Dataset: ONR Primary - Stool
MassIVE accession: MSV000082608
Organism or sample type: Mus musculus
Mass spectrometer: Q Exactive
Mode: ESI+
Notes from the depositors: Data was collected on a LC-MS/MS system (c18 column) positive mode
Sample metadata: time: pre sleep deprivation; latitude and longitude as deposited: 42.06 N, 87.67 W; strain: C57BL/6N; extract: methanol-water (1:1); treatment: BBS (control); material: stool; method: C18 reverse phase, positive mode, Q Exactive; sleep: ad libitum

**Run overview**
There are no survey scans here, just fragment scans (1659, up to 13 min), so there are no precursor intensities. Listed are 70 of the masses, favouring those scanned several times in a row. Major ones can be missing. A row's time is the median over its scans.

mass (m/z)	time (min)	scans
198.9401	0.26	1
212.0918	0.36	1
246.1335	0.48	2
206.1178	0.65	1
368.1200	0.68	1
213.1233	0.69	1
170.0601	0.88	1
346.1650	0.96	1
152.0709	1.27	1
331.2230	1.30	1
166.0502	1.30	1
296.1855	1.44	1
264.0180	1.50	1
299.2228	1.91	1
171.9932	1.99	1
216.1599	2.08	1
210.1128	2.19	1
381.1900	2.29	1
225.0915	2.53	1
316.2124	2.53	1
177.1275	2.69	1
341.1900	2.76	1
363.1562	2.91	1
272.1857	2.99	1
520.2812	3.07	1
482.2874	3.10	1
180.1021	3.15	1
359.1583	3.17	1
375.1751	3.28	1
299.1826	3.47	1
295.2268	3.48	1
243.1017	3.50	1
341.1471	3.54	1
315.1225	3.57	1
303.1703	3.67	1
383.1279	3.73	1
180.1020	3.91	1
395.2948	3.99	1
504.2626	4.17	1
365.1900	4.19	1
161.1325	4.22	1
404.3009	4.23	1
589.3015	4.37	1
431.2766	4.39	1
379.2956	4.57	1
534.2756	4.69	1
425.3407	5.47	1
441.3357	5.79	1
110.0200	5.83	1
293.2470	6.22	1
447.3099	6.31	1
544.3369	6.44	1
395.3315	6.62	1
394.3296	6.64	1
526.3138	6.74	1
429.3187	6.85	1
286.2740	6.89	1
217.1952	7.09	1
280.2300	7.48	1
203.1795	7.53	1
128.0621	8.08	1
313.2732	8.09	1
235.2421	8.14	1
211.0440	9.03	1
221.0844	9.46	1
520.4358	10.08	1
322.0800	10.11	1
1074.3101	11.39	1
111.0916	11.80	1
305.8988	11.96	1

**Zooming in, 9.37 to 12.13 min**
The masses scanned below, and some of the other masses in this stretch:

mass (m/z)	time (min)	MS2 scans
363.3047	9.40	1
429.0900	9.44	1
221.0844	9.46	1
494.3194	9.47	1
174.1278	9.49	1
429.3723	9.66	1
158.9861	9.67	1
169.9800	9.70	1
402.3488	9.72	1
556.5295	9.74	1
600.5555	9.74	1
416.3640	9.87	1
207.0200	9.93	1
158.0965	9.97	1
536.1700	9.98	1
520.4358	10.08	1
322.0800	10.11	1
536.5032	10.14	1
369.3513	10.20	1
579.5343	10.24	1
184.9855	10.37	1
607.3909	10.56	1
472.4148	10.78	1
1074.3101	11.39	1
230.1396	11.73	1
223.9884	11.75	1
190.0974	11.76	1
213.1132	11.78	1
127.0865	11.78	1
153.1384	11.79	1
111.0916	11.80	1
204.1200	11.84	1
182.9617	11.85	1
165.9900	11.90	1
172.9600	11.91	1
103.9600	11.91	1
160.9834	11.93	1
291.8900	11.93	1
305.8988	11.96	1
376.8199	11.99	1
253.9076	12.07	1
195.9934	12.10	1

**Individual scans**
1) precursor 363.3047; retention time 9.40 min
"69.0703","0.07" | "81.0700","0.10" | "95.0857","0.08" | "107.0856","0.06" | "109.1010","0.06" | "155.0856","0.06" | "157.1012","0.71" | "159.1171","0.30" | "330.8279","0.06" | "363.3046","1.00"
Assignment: Tentative composition C27H39+. This spectrum alone may not be enough to confirm it. Estimated probability 0.57.
Annotated peaks:
  69.0703: C5H9+
  81.0700: C6H9+
  95.0857: C7H11+
  107.0856: C8H11+
  109.1010: C8H13+
  155.0856: C12H11+
  157.1012: C12H13+
  159.1171: C12H15+
  363.3046: C27H39+ precursor
Candidates for C27H42O2 [M+H-2H2O]+, with the chance of each:
  CC(C)=CCCC(C)C1CCC2C3=CC=C4CC(O)CC(O)C4(C)C3CCC21C 0.11
  CC(C)=CCCC(C)C1CCC2C(C=CC3=C(C)C(O)CC(O)C3)=CCCC21C 0.04
  other 0.85

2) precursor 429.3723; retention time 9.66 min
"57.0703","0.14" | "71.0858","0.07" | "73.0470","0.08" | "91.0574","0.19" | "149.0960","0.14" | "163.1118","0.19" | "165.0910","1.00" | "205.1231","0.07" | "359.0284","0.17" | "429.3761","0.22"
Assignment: Tentative composition C29H49O2+. Estimated probability 0.58.
Annotated peaks:
  57.0703: C4H9+
  71.0858: C5H11+
  149.0960: C10H13O+
  163.1118: C11H15O+
  165.0910: C10H13O2+
  205.1231: C13H17O2+
  429.3761: C29H49O2+ precursor
Candidates, with the chance of each:
  Cc1c(C)c2c(c(C)c1O)C=CC(C)(CCCC(C)CCCC(C)CCCC(C)C)O2 as [M+H]+ 0.14
  Cc1c(C)c2c(c(C)c1O)CCC(C)(CCCC(C)CCCC(C)CCCC(C)(C)O)O2 as [M+H-H2O]+ 0.09
  other 0.77

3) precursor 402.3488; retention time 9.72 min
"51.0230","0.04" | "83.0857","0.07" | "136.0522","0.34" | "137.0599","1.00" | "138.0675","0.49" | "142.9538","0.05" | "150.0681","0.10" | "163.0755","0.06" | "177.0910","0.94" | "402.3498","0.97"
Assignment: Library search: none. Tentative formulas, best first: C23H49NO2P+, score 0.11. Low-mass fragments fit 83.0857 C6H11+.

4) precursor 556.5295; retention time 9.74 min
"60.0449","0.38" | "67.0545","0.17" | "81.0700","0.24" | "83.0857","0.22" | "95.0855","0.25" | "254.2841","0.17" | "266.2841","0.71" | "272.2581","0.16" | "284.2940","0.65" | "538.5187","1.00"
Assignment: Ion C34H70NO4+, likely [M+H]+ of C34H69NO4; structure open. Estimated probability 0.98. Class: Sphingolipids.
Annotated peaks:
  60.0449: C2H6NO+
  67.0545: C5H7+
  81.0700: C6H9+
  83.0857: C6H11+
  95.0855: C7H11+
  254.2841: C17H36N+
  266.2841: C18H36N+
  272.2581: C16H34NO2+
  284.2940: C18H38NO+
  538.5187: C34H68NO3+

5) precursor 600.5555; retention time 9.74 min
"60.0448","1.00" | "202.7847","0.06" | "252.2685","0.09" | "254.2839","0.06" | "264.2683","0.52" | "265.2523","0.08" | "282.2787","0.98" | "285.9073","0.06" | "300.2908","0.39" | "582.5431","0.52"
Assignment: Ion C36H74NO5+, likely [M+H]+ of C36H73NO5; structure open. Estimated probability 0.98.
Annotated peaks:
  60.0448: C2H6NO+
  252.2685: C17H34N+
  254.2839: C17H36N+
  264.2683: C18H34N+
  265.2523: C18H33O+
  282.2787: C18H36NO+
  300.2908: C18H38NO2+

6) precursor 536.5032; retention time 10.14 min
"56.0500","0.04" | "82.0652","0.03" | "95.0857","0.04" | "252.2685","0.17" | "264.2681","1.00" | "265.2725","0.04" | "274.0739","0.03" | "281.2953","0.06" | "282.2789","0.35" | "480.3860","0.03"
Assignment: The fragments point to ceramide: Cer 18:1;O2/16:1, C34H65NO3, [M+H]+.
Annotated peaks:
  95.0857: C7H11+
  252.2685: C17H34N+
  264.2681: C18H34N+
  282.2789: C18H36NO+

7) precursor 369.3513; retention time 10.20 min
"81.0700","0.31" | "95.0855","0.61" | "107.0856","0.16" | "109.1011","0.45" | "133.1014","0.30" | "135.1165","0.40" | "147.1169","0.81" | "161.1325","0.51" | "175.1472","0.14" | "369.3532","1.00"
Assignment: Composition C27H45+; not identified further. Estimated probability 1.00. Class: Steroids and steroid derivatives.
Annotated peaks:
  81.0700: C6H9+
  95.0855: C7H11+
  107.0856: C8H11+
  109.1011: C8H13+
  133.1014: C10H13+
  135.1165: C10H15+
  147.1169: C11H15+
  161.1325: C12H17+
  369.3532: C27H45+ precursor

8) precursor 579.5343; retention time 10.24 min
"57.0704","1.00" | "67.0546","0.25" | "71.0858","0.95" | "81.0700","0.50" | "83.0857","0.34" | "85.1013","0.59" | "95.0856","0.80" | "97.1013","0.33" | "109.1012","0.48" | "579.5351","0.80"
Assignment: Ion C37H71O4+, likely [M+H-H2O]+ of C37H72O5; structure open. Estimated probability 0.86.
Annotated peaks:
  57.0704: C4H9+
  67.0546: C5H7+
  71.0858: C5H11+
  81.0700: C6H9+
  83.0857: C6H11+
  85.1013: C6H13+
  95.0856: C7H11+
  97.1013: C7H13+
  109.1012: C8H13+
  579.5351: C37H71O4+ precursor

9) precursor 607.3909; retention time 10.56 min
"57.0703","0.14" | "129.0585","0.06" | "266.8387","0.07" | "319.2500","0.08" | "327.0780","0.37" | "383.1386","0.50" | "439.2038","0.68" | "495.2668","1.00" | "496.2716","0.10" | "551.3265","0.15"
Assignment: Ion C38H56O4P+, likely [M+H]+ of C38H55O4P; structure open. Estimated probability 0.96.
Annotated peaks:
  57.0703: C4H9+
  327.0780: C18H16O4P+
  439.2038: C26H32O4P+
  495.2668: C30H40O4P+
  551.3265: C34H48O4P+
Candidates for C38H55O4P [M+H]+, with the chance of each:
  CC(C)(C)c1ccc(OP(=O)(Oc2ccc(C(C)(C)C)cc2C(C)(C)C)Oc2ccc(C(C)(C)C)cc2C(C)(C)C)cc1 (in silico) 0.15
  (2-tert-butylphenyl) bis(2,4-ditert-butylphenyl) phosphate, CC(C)(C)c1ccc(OP(=O)(Oc2ccccc2C(C)(C)C)Oc2ccc(C(C)(C)C)cc2C(C)(C)C)c(C(C)(C)C)c1 0.14
  other 0.71

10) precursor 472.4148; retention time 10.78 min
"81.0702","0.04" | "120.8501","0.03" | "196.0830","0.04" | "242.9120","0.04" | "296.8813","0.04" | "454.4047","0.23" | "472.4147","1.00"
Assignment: Composition C31H54NO2+; not identified further. Estimated probability 0.90.
Annotated peaks:
  81.0702: C6H9+
  454.4047: C31H52NO+
  472.4147: C31H54NO2+ precursor
Candidates for C31H53NO2 [M+H]+, with the chance of each:
  CON=C1C(O)CC2C(C)(CCC3C2(C)CCC2(C)C4CC(C)(C)CCC4(C)CCC32C)C1C 0.12
  CC1(C)CCC23CCC4(C)C(CCC5C6(C)CCC(O)(CN)C(C)(C)C6CCC54C)C2C1OC3 0.11
  other 0.77

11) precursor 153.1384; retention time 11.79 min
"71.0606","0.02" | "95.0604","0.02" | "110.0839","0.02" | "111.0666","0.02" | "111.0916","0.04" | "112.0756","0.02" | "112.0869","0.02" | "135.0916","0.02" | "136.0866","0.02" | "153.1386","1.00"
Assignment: Composition C9H17N2+; not identified further. Estimated probability 0.98.
Annotated peaks:
  71.0606: C3H7N2+
  95.0604: C5H7N2+
  111.0916: C6H11N2+
  153.1386: C9H17N2+ precursor

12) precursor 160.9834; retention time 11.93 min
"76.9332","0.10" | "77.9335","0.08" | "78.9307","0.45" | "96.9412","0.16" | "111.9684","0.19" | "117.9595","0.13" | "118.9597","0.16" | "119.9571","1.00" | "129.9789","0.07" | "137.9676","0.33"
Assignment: Likely inorganic or metal-containing ion. Estimated probability 0.80.

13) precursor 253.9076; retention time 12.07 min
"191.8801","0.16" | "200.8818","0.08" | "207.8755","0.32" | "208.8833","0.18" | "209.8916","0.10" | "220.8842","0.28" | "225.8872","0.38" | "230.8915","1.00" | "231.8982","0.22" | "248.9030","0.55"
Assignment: Likely inorganic or metal-containing ion. Estimated probability 0.80.

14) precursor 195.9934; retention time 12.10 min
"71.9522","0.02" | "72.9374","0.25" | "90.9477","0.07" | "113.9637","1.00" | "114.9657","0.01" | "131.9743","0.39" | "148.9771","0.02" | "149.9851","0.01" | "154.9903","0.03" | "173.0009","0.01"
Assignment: Likely inorganic or metal-containing ion. Estimated probability 0.80.

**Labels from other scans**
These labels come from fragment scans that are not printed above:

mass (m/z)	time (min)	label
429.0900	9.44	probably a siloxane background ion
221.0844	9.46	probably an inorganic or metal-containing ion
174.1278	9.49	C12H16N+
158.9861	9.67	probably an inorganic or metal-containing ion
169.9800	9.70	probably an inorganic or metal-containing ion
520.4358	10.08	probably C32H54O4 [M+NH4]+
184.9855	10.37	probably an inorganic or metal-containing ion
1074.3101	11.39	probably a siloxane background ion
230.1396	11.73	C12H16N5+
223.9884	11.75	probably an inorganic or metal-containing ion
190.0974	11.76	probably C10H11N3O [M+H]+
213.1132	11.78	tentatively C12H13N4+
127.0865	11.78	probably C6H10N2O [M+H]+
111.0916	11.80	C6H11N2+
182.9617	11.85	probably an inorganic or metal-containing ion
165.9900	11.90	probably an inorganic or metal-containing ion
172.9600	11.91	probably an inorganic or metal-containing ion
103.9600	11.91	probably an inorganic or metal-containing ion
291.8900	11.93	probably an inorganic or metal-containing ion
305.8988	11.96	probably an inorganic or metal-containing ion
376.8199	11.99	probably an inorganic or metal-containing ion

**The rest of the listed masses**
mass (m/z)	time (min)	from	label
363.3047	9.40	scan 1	tentatively C27H39+
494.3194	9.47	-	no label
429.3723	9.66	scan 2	tentatively C29H49O2+
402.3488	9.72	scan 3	no label
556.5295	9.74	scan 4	probably C34H69NO4 [M+H]+
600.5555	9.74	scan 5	probably C36H73NO5 [M+H]+
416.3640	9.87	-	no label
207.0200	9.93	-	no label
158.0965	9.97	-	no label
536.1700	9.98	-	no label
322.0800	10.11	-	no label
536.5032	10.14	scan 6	Cer 18:1;O2/16:1, C34H65NO3 [M+H]+
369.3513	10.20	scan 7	C27H45+
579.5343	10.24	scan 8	probably C37H72O5 [M+H-H2O]+
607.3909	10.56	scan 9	probably C38H55O4P [M+H]+
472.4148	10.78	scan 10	C31H54NO2+
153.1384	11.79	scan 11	C9H17N2+
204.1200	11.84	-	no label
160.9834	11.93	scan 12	probably an inorganic or metal-containing ion
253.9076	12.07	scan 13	probably an inorganic or metal-containing ion
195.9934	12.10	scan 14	probably an inorganic or metal-containing ion